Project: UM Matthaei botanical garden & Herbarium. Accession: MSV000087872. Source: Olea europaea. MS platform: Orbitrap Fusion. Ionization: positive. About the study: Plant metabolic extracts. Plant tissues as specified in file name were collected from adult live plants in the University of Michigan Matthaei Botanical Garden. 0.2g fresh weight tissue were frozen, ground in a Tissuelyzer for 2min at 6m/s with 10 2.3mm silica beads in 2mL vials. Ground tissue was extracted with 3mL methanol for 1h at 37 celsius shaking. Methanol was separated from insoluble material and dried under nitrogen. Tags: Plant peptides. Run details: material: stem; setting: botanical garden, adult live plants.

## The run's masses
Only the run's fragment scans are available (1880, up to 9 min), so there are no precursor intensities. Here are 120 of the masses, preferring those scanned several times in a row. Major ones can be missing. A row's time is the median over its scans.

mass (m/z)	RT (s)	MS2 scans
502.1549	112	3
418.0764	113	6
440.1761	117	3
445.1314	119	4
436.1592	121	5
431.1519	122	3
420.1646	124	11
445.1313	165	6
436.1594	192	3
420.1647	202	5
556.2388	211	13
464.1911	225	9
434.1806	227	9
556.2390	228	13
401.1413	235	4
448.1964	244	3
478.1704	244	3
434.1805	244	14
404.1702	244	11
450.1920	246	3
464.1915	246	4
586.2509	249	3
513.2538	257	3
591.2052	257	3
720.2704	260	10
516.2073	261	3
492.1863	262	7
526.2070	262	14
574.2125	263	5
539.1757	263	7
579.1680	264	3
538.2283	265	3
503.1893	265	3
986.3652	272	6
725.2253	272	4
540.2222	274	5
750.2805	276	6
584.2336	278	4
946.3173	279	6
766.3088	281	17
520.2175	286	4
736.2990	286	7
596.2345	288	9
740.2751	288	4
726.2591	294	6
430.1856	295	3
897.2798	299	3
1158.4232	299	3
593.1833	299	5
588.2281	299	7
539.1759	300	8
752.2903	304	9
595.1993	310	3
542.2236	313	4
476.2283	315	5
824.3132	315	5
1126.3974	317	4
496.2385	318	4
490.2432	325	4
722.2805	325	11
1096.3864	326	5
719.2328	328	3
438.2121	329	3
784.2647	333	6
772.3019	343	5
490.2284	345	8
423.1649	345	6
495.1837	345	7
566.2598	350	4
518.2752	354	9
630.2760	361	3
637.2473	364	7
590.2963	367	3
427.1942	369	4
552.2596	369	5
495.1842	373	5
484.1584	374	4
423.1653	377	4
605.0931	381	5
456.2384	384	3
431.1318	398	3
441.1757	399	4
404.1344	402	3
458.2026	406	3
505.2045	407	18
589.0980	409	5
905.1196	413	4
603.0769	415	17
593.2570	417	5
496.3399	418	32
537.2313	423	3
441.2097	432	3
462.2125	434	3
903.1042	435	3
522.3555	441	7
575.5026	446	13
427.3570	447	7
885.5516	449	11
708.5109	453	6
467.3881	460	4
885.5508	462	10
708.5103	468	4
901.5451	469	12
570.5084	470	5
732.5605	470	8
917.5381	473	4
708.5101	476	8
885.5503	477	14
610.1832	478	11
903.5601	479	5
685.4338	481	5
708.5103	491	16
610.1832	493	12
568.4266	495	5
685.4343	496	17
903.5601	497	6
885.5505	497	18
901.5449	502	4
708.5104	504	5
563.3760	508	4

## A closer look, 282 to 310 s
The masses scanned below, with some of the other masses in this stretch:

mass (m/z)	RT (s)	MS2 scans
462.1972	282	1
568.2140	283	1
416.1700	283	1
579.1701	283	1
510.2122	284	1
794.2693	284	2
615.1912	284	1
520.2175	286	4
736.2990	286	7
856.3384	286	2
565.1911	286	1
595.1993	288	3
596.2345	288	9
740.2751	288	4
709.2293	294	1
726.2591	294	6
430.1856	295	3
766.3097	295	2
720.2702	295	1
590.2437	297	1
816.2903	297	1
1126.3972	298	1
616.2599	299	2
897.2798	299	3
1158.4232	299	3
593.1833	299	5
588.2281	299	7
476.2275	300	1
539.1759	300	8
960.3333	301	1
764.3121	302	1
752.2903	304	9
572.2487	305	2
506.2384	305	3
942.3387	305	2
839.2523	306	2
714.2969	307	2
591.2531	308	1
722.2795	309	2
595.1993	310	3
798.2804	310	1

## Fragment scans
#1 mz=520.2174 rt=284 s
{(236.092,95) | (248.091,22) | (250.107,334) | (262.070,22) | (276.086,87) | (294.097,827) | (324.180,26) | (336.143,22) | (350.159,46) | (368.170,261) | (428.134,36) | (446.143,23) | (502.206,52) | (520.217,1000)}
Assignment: Tentative composition C26H34NO10+. (p = 0.59).
Peak assignments: m/z 236.092 C12H14NO4+; m/z 250.107 C13H16NO4+; m/z 276.086 C14H14NO5+; m/z 294.097 C14H16NO6+; m/z 350.159 C18H24NO6+; m/z 368.170 C18H26NO7+; m/z 502.206 C26H32NO9+ (H2O lost); m/z 520.217 C26H34NO10+ precursor

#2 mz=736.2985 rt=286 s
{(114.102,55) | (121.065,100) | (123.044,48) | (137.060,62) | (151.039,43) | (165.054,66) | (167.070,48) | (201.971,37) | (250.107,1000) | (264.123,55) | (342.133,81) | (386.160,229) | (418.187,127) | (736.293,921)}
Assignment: Fragments with one fitting formula: 137.060 C8H9O2+, 121.065 C8H9O+, 114.102 C5H12N3+. No confident formula. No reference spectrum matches.

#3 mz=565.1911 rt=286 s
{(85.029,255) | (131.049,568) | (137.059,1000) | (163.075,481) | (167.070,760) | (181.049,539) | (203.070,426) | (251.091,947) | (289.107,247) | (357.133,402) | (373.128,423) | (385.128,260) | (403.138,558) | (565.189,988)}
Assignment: Composition C27H33O13+; not identified further. (p = 1.00).
Peak assignments: m/z 85.029 C4H5O2+; m/z 131.049 C9H7O+; m/z 137.059 C8H9O2+; m/z 163.075 C10H11O2+; m/z 167.070 C9H11O3+; m/z 181.049 C9H9O4+; m/z 203.070 C12H11O3+; m/z 251.091 C13H15O5+; m/z 289.107 C16H17O5+; m/z 357.133 C20H21O6+; m/z 373.128 C20H21O7+; m/z 385.128 C21H21O7+; m/z 403.138 C21H23O8+; m/z 565.189 C27H33O13+ precursor

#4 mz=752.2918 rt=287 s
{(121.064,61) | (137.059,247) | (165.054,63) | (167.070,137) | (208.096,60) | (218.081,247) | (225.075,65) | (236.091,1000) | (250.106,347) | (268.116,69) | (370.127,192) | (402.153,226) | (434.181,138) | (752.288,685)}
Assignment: Fragments with one fitting formula: 121.064 C8H9O+. Candidate ion formulas, none certain: C39H46NO14+, score 0.32. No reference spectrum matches.

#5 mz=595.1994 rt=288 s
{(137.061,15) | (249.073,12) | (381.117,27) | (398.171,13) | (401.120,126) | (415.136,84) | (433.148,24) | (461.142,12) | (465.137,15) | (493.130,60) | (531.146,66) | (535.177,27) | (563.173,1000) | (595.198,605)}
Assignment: C26H36NaO14+; most likely C26H36O14 as [M+Na]+. No structure assigned. (p = 0.96).
Peak assignments: m/z 401.120 C19H22NaO8+; m/z 415.136 C20H24NaO8+; m/z 493.130 C21H26NaO12+; m/z 563.173 C25H32NaO13+ (CH4O lost); m/z 595.198 C26H36NaO14+ precursor

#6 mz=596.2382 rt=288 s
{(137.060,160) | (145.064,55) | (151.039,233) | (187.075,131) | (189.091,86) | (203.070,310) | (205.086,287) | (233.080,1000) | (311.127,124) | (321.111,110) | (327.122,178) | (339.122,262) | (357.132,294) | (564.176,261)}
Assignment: Tentative composition C27H40NaO13+. What was isolated is the M+1 isotope of that ion. (p = 0.57)

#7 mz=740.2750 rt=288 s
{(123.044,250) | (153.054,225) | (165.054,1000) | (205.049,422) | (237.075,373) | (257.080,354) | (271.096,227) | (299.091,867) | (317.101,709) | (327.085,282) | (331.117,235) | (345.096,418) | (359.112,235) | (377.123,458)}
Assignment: C34H46NO17+; most likely C34H42O17 as [M+NH4]+. No structure assigned. (p = 0.97).
Chance of each structure for C34H42O17 [M+NH4]+: CC=C1C(OC2OC(CO)C(O)C(O)C2O)OC=C(C(=O)OC)C1CC(=O)OCC(OCC(OC)c1ccc(O)c(O)c1)c1ccc(O)c(O)c1 (in silico) 12%; CC=C1C(OC2OC(CO)C(O)C(O)C2O)OC=C(C(=O)OCCc2ccc(O)c(O)c2)C1CC(=O)OCC(OCCO)c1ccc(O)c(O)c1 (in silico) 3%; none of these 85%
Peak assignments: m/z 123.044 C7H7O2+; m/z 153.054 C8H9O3+; m/z 165.054 C9H9O3+; m/z 205.049 C11H9O4+; m/z 237.075 C12H13O5+; m/z 257.080 C15H13O4+; m/z 271.096 C16H15O4+; m/z 299.091 C17H15O5+; m/z 317.101 C17H17O6+; m/z 327.085 C18H15O6+; m/z 331.117 C18H19O6+; m/z 345.096 C18H17O7+; m/z 359.112 C19H19O7+; m/z 377.123 C19H21O8+

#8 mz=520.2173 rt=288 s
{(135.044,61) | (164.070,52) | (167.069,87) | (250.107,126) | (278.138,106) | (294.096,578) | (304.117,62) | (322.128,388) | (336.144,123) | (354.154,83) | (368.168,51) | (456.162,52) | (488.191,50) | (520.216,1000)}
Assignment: C26H34NO10+; most likely C26H33NO10 as [M+H]+. No structure assigned. This scan alone may not settle the call. (p = 0.84).
Peak assignments: m/z 135.044 C8H7O2+; m/z 164.070 C9H10NO2+; m/z 167.069 C9H11O3+; m/z 250.107 C13H16NO4+; m/z 278.138 C15H20NO4+; m/z 294.096 C14H16NO6+; m/z 304.117 C16H18NO5+; m/z 322.128 C16H20NO6+; m/z 336.144 C17H22NO6+; m/z 354.154 C17H24NO7+; m/z 488.191 C25H30NO9+ (CH4O lost); m/z 520.216 C26H34NO10+ precursor

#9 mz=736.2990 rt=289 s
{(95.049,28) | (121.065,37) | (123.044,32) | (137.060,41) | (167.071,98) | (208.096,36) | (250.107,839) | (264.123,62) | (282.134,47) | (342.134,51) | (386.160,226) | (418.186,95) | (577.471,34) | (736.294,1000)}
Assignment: Fragments with one fitting formula: 167.071 C9H11O3+. No confident formula. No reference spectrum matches.

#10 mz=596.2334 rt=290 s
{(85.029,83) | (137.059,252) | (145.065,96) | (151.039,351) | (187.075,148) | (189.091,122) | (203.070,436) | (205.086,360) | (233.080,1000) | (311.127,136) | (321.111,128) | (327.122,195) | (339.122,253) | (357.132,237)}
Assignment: Putatively 8-Hydroxypinoresinol-acetat (C28H34O13, [M+NH4]+): COc1cc(C2OCC3(OC(C)=O)C(c4ccc(OC5OC(CO)C(O)C(O)C5O)c(OC)c4)OCC23)ccc1O A positional isomer or stereoisomer could give the same spectrum.
Peak assignments: m/z 85.029 C4H5O2+; m/z 137.059 C8H9O2+; m/z 145.065 C10H9O+; m/z 151.039 C8H7O3+; m/z 187.075 C12H11O2+; m/z 189.091 C12H13O2+; m/z 203.070 C12H11O3+; m/z 205.086 C12H13O3+; m/z 233.080 C13H13O4+; m/z 311.127 C19H19O4+; m/z 321.111 C20H17O4+; m/z 327.122 C19H19O5+; m/z 339.122 C20H19O5+; m/z 357.132 C20H21O6+

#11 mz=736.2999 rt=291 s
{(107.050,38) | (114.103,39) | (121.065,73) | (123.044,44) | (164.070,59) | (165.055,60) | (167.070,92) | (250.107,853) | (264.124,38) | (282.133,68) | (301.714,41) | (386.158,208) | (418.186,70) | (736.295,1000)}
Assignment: Fragments with one fitting formula: 167.070 C9H11O3+, 123.044 C7H7O2+, 121.065 C8H9O+. No confident formula. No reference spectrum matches.

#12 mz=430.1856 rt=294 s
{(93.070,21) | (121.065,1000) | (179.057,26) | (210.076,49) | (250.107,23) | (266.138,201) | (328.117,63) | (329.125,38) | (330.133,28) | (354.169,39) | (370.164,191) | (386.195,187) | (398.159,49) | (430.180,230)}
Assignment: Tentative composition C23H28NO7+. (p = 0.59).
Peak assignments: m/z 121.065 C8H9O+; m/z 210.076 C10H12NO4+; m/z 266.138 C14H20NO4+; m/z 328.117 C18H18NO5+; m/z 370.164 C21H24NO5+ (C2H4O2 lost); m/z 386.195 C22H28NO5+ (CO2 lost); m/z 398.159 C22H24NO6+ (CH4O lost); m/z 430.180 C23H28NO7+ precursor

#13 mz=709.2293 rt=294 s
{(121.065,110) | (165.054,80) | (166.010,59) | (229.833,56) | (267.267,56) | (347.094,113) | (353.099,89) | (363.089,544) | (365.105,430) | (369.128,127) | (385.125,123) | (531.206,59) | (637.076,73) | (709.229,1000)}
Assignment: [M+Na]+ of C31H42O17. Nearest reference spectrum Excelside b, CC=C1C(OC2OC(COC3OC(CO)C(O)C(O)C3O)C(O)C(O)C2O)OC=C(C(=O)OC)C1CC(=O)OCCc1ccc(O)cc1; the fit is partial, so an isomer is as likely.
Peak assignments: m/z 121.065 C8H9O+; m/z 165.054 C9H9O3+; m/z 347.094 C12H20NaO10+; m/z 353.099 C18H18NaO6+; m/z 363.089 C12H20NaO11+; m/z 365.105 C12H22NaO11+; m/z 369.128 C28H17O+; m/z 385.125 C19H22NaO7+; m/z 709.229 C31H42NaO17+ precursor

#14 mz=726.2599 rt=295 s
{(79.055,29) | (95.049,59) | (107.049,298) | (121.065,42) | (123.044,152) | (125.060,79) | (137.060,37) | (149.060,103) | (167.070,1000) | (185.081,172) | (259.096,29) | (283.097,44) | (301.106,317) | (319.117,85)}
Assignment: C33H44NO17+; most likely C33H40O17 as [M+NH4]+. No structure assigned. (p = 0.96).
Peak assignments: m/z 95.049 C6H7O+; m/z 107.049 C7H7O+; m/z 121.065 C8H9O+; m/z 123.044 C7H7O2+; m/z 125.060 C7H9O2+; m/z 149.060 C9H9O2+; m/z 167.070 C9H11O3+; m/z 185.081 C9H13O4+; m/z 283.097 C17H15O4+; m/z 301.106 C17H17O5+; m/z 319.117 C17H19O6+

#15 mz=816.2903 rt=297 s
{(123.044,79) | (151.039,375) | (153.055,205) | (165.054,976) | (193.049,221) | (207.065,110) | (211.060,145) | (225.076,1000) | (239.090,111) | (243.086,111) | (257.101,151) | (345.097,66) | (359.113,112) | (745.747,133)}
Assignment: Fragments with one fitting formula: 153.055 C8H9O3+, 123.044 C7H7O2+. No confident formula. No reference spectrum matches.

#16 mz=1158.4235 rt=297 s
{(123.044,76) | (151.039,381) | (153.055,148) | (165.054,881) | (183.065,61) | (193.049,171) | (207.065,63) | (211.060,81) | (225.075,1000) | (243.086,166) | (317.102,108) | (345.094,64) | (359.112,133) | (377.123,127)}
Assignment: Tentatively 2''-Methoxy-(S)-oleuropein, CC=C1C(OC2OC(CO)C(O)C(O)C2O)OC=C(C(=O)OC)C1CC(=O)OCC(OC)c1ccc(O)c(O)c1 or a related isomer (C26H34O14, [2M+NH4]+). Another ion of the same compound would help confirm this. (p = 0.55).
Peak assignments: m/z 123.044 C7H7O2+; m/z 151.039 C8H7O3+; m/z 153.055 C8H9O3+; m/z 165.054 C9H9O3+; m/z 183.065 C9H11O4+; m/z 193.049 C10H9O4+; m/z 207.065 C11H11O4+; m/z 211.060 C10H11O5+; m/z 225.075 C11H13O5+; m/z 243.086 C11H15O6+; m/z 317.102 C17H17O6+; m/z 359.112 C19H19O7+; m/z 377.123 C19H21O8+

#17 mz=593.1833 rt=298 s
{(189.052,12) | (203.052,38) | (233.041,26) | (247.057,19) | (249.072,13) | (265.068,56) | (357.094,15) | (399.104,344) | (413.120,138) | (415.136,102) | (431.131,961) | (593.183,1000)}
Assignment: C26H34NaO14+; most likely C26H34O14 as [M+Na]+. No structure assigned. (p = 0.98).
Chance of each structure for C26H34O14 [M+Na]+: 2''-Methoxy-(S)-oleuropein, CC=C1C(OC2OC(CO)C(O)C(O)C2O)OC=C(C(=O)OC)C1CC(=O)OCC(OC)c1ccc(O)c(O)c1 24%; none of these 76%
Peak assignments: m/z 265.068 C11H14NaO6+; m/z 399.104 C19H20NaO8+; m/z 413.120 C20H22NaO8+; m/z 415.136 C20H24NaO8+; m/z 431.131 C20H24NaO9+; m/z 593.183 C26H34NaO14+ precursor

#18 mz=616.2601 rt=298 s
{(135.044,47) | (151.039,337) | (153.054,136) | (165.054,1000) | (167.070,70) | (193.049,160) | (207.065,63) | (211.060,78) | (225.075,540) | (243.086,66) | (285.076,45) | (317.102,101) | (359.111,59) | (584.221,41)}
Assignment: C28H42NO14+; most likely C28H38O14 as [M+NH4]+. No structure assigned. (p = 0.98).
Peak assignments: m/z 135.044 C8H7O2+; m/z 151.039 C8H7O3+; m/z 153.054 C8H9O3+; m/z 165.054 C9H9O3+; m/z 167.070 C9H11O3+; m/z 193.049 C10H9O4+; m/z 207.065 C11H11O4+; m/z 211.060 C10H11O5+; m/z 225.075 C11H13O5+; m/z 243.086 C11H15O6+; m/z 285.076 C16H13O5+; m/z 317.102 C17H17O6+

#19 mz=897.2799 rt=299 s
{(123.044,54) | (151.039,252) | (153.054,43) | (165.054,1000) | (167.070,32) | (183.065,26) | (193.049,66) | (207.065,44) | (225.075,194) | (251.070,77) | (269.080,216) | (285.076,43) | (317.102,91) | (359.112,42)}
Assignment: Tentative composition C44H49O20+. (p = 0.58).
Peak assignments: m/z 123.044 C7H7O2+; m/z 151.039 C8H7O3+; m/z 153.054 C8H9O3+; m/z 165.054 C9H9O3+; m/z 193.049 C10H9O4+; m/z 207.065 C11H11O4+; m/z 225.075 C11H13O5+; m/z 251.070 C16H11O3+; m/z 269.080 C16H13O4+; m/z 285.076 C16H13O5+; m/z 317.102 C17H17O6+; m/z 359.112 C19H19O7+

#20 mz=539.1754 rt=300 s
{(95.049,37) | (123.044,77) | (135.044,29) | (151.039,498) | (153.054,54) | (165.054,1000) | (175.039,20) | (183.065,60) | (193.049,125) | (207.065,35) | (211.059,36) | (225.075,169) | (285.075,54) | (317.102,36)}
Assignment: Composition C25H31O13+; not identified further. (p = 0.98).
Peak assignments: m/z 123.044 C7H7O2+; m/z 151.039 C8H7O3+; m/z 153.054 C8H9O3+; m/z 165.054 C9H9O3+; m/z 183.065 C9H11O4+; m/z 193.049 C10H9O4+; m/z 225.075 C11H13O5+; m/z 285.075 C16H13O5+

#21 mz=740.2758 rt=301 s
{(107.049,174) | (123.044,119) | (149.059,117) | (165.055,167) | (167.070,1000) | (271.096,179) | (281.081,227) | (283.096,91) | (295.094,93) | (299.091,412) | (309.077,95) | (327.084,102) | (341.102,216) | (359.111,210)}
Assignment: Tentative composition C34H46NO17+. (p = 0.74).
Peak assignments: m/z 107.049 C7H7O+; m/z 123.044 C7H7O2+; m/z 149.059 C9H9O2+; m/z 165.055 C9H9O3+; m/z 167.070 C9H11O3+; m/z 271.096 C16H15O4+; m/z 281.081 C17H13O4+; m/z 283.096 C17H15O4+; m/z 299.091 C17H15O5+; m/z 341.102 C19H17O6+; m/z 359.111 C19H19O7+

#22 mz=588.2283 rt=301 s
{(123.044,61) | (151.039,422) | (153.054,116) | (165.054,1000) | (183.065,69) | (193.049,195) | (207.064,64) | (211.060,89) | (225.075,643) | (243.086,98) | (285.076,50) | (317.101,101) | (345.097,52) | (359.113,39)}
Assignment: Appears at about the same time as scan 16, and together they fit one molecule, C26H34O14, as [2M+NH4]+ there and [M+NH4]+ here. Tentatively 2''-Methoxy-(S)-oleuropein, CC=C1C(OC2OC(CO)C(O)C(O)C2O)OC=C(C(=O)OC)C1CC(=O)OCC(OC)c1ccc(O)c(O)c1 or a related isomer (C26H34O14, [M+NH4]+). (p = 0.52).
Chance of each structure for C26H34O14 [M+NH4]+: 2''-Methoxy-(S)-oleuropein, CC=C1C(OC2OC(CO)C(O)C(O)C2O)OC=C(C(=O)OC)C1CC(=O)OCC(OC)c1ccc(O)c(O)c1 41%; none of these 59%
Peak assignments: m/z 123.044 C7H7O2+; m/z 151.039 C8H7O3+; m/z 153.054 C8H9O3+; m/z 165.054 C9H9O3+; m/z 183.065 C9H11O4+; m/z 193.049 C10H9O4+; m/z 207.064 C11H11O4+; m/z 211.060 C10H11O5+; m/z 225.075 C11H13O5+; m/z 243.086 C11H15O6+; m/z 285.076 C16H13O5+; m/z 317.101 C17H17O6+

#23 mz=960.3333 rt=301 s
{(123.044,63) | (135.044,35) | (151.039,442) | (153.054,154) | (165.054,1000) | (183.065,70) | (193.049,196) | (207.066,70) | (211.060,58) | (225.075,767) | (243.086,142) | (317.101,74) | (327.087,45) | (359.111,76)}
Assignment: Fragments with one fitting formula: 153.054 C8H9O3+, 123.044 C7H7O2+. No confident formula. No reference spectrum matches.

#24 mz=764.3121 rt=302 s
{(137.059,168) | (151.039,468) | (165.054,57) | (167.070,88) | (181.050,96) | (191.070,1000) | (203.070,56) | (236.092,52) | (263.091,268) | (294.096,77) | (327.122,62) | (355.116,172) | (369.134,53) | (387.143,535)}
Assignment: Tentatively COc1cc(C2OC(c3cc(OC)c(OC(CO)C(O)c4ccc(OC5OC(CO)C(O)C(O)C5O)c(OC)c4)c(OC)c3)C3COCC23)ccc1O or a related isomer (C37H46O16, [M+NH4]+). (p = 0.52).
Peak assignments: m/z 137.059 C8H9O2+; m/z 151.039 C8H7O3+; m/z 165.054 C9H9O3+; m/z 167.070 C9H11O3+; m/z 181.050 C9H9O4+; m/z 191.070 C11H11O3+; m/z 203.070 C12H11O3+; m/z 236.092 C12H14NO4+; m/z 263.091 C14H15O5+; m/z 294.096 C14H16NO6+; m/z 327.122 C19H19O5+; m/z 355.116 C20H19O6+; m/z 369.134 C21H21O6+; m/z 387.143 C21H23O7+

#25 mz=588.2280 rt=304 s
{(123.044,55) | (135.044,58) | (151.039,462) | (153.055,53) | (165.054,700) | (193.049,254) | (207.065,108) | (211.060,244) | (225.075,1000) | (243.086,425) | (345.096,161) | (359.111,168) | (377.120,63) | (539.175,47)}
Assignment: Comes out with scan 16, and together they fit one molecule, C26H34O14, as [2M+NH4]+ there and [M+NH4]+ here. Tentatively 2''-Methoxy-(S)-oleuropein, CC=C1C(OC2OC(CO)C(O)C(O)C2O)OC=C(C(=O)OC)C1CC(=O)OCC(OC)c1ccc(O)c(O)c1 or a related isomer (C26H34O14, [M+NH4]+). (p = 0.52).
Chance of each structure for C26H34O14 [M+NH4]+: 2''-Methoxy-(S)-oleuropein, CC=C1C(OC2OC(CO)C(O)C(O)C2O)OC=C(C(=O)OC)C1CC(=O)OCC(OC)c1ccc(O)c(O)c1 41%; none of these 59%
Peak assignments: m/z 123.044 C7H7O2+; m/z 135.044 C8H7O2+; m/z 151.039 C8H7O3+; m/z 153.055 C8H9O3+; m/z 165.054 C9H9O3+; m/z 193.049 C10H9O4+; m/z 207.065 C11H11O4+; m/z 211.060 C10H11O5+; m/z 225.075 C11H13O5+; m/z 243.086 C11H15O6+; m/z 539.175 C25H31O13+

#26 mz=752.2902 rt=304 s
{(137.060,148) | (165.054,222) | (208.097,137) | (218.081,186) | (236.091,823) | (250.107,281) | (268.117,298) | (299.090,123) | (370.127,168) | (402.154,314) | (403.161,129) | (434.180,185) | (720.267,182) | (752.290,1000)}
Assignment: Fragments with one fitting formula: 137.060 C8H9O2+. Candidate ion formulas, none certain: C39H46NO14+, score 0.39. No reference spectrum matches.

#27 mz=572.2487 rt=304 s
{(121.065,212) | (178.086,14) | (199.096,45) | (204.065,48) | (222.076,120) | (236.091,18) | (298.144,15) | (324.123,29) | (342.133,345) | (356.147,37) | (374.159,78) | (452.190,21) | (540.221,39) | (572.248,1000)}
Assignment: Losses from the precursor: CH4O to 540.221. Candidate ion formulas, none certain: C30H38NO10+, score 0.83. If C30H38NO10+: peaks explained: 540.221 C29H34NO9+, 452.190 C22H30NO9+, 374.159 C20H24NO6+, 342.133 C19H20NO5+, 324.123 C19H18NO4+, 298.144 C18H20NO3+, 236.091 C12H14NO4+, 222.076 C11H12NO4+, 204.065 C11H10NO3+, 199.096 C10H15O4+, 178.086 C10H12NO2+, 121.065 C8H9O+. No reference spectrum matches.

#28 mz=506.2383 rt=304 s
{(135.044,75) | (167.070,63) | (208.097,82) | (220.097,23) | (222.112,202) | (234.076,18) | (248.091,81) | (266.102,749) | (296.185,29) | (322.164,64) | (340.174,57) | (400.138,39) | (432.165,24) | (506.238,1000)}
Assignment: Candidate ion formulas, none certain: C26H36NO9+, score 0.89. If C26H36NO9+: fragment formulas: 340.174 C17H26NO6+, 322.164 C17H24NO5+, 266.102 C13H16NO5+, 248.091 C13H14NO4+, 222.112 C12H16NO3+, 208.097 C11H14NO3+, 167.070 C9H11O3+, 135.044 C8H7O2+. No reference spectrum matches.

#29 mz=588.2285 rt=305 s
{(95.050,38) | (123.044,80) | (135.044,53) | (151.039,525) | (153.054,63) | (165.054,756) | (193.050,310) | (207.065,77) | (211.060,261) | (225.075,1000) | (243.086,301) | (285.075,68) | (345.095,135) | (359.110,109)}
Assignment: Appears at about the same time as scan 16, and the two masses fit one molecule, C26H34O14, as [2M+NH4]+ there and [M+NH4]+ here. Tentatively 2''-Methoxy-(S)-oleuropein, CC=C1C(OC2OC(CO)C(O)C(O)C2O)OC=C(C(=O)OC)C1CC(=O)OCC(OC)c1ccc(O)c(O)c1 or a related isomer (C26H34O14, [M+NH4]+). (p = 0.52). Class: Prenol lipids.
Chance of each structure for C26H34O14 [M+NH4]+: 2''-Methoxy-(S)-oleuropein, CC=C1C(OC2OC(CO)C(O)C(O)C2O)OC=C(C(=O)OC)C1CC(=O)OCC(OC)c1ccc(O)c(O)c1 41%; none of these 59%
Peak assignments: m/z 123.044 C7H7O2+; m/z 135.044 C8H7O2+; m/z 151.039 C8H7O3+; m/z 153.054 C8H9O3+; m/z 165.054 C9H9O3+; m/z 193.050 C10H9O4+; m/z 207.065 C11H11O4+; m/z 211.060 C10H11O5+; m/z 225.075 C11H13O5+; m/z 243.086 C11H15O6+; m/z 285.075 C16H13O5+

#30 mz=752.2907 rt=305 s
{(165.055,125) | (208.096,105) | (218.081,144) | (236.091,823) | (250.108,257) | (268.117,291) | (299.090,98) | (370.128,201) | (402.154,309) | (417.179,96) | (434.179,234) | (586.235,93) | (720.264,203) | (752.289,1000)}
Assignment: Losses from the precursor: CH4O to 720.264. No confident formula. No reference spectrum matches.

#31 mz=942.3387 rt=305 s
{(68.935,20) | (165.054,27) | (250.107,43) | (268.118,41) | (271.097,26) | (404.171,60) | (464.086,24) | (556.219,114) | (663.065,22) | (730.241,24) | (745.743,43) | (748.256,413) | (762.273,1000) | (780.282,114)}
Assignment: C46H56NO20+; most likely C23H26O10 as [2M+NH4]+. No structure assigned. Another ion of the same compound would help confirm this. (p = 0.76).
Peak assignments: m/z 250.107 C13H16NO4+; m/z 268.118 C13H18NO5+; m/z 404.171 C21H26NO7+; m/z 556.219 C29H34NO10+; m/z 762.273 C40H44NO14+; m/z 780.282 C37H48O18+•

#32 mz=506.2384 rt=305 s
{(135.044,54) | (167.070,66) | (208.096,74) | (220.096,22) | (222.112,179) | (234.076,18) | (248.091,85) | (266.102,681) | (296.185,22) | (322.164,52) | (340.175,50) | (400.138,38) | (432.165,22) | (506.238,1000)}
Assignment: Candidate ion formulas, none certain: C26H36NO9+, score 0.89. If C26H36NO9+: peaks explained: 340.175 C17H26NO6+, 322.164 C17H24NO5+, 266.102 C13H16NO5+, 248.091 C13H14NO4+, 222.112 C12H16NO3+, 208.096 C11H14NO3+, 167.070 C9H11O3+, 135.044 C8H7O2+. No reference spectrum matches.

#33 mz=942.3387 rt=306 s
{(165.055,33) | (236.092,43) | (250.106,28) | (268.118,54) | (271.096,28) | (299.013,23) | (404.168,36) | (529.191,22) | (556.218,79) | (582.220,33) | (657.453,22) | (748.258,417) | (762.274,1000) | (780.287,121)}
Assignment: C46H56NO20+; most likely C23H26O10 as [2M+NH4]+. No structure assigned. Another ion of the same compound would help confirm this. (p = 0.78).
Peak assignments: m/z 236.092 C12H14NO4+; m/z 268.118 C13H18NO5+; m/z 556.218 C29H34NO10+; m/z 748.258 C39H42NO14+; m/z 762.274 C40H44NO14+; m/z 780.287 C40H46NO15+

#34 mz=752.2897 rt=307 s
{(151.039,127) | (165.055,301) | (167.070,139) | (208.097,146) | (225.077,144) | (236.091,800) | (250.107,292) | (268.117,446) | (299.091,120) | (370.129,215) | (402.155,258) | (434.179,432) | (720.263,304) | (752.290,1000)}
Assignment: Losses from the precursor: CH4O to 720.263. Fragments with one fitting formula: 167.070 C9H11O3+. No confident formula. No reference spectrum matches.

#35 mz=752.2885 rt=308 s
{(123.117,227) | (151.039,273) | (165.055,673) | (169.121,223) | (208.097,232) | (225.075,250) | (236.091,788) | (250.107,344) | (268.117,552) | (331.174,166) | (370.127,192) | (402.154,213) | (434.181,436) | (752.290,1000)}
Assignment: Fragments with one fitting formula: 123.117 C9H15+. No confident formula. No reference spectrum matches.

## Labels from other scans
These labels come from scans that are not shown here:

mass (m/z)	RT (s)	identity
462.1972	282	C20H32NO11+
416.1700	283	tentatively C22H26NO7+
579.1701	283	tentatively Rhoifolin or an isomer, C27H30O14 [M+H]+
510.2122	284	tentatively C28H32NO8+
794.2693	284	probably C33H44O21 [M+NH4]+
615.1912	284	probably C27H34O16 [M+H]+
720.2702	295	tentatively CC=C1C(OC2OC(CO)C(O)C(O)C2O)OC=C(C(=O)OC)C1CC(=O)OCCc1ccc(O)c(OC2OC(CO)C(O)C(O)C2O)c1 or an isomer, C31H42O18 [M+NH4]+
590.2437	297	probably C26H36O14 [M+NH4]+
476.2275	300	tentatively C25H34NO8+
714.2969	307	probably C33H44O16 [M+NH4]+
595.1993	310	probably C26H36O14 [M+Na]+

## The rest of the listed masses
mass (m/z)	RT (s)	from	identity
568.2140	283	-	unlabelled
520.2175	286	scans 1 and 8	probably C26H33NO10 [M+H]+
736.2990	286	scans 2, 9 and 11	unlabelled
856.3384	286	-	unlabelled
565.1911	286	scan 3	C27H33O13+
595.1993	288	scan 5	probably C26H36O14 [M+Na]+
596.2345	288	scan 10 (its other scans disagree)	putatively 8-Hydroxypinoresinol-acetat or an isomer, C28H34O13 [M+NH4]+
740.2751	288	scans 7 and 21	probably C34H42O17 [M+NH4]+
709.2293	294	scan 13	tentatively Excelside b or an isomer, C31H42O17 [M+Na]+
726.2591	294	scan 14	probably C33H40O17 [M+NH4]+
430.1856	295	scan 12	tentatively C23H28NO7+
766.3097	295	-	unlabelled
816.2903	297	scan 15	unlabelled
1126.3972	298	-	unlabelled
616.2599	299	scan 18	probably C28H38O14 [M+NH4]+
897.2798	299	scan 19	tentatively C44H49O20+
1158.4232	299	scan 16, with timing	probably [2M+NH4]+ of the molecule that gives 588.2281 (tentatively 2''-Methoxy-(S)-oleuropein or an isomer)
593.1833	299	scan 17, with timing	probably [M+Na]+ of the molecule that gives 588.2281 (tentatively 2''-Methoxy-(S)-oleuropein or an isomer)
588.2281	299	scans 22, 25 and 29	tentatively 2''-Methoxy-(S)-oleuropein or an isomer, C26H34O14 [M+NH4]+
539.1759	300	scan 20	C25H31O13+
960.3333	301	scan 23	unlabelled
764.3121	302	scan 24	tentatively COc1cc(C2OC(c3cc(OC)c(OC(CO)C(O)c4ccc(OC5OC(CO)C(O)C(O)C5O)c(OC)c4)c(OC)c3)C3COCC23)ccc1O or an isomer, C37H46O16 [M+NH4]+
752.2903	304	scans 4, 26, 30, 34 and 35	unlabelled
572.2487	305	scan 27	unlabelled
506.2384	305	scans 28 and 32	unlabelled
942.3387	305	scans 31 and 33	probably C23H26O10 [2M+NH4]+
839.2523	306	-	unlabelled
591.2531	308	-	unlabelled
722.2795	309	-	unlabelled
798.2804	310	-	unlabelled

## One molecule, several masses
- At 299 s, 3 masses probably come from one molecule, tentatively 2''-Methoxy-(S)-oleuropein or an isomer (C26H34O14): 588.2281 [M+NH4]+, 593.1833 [M+Na]+ and 1158.4232 [2M+NH4]+.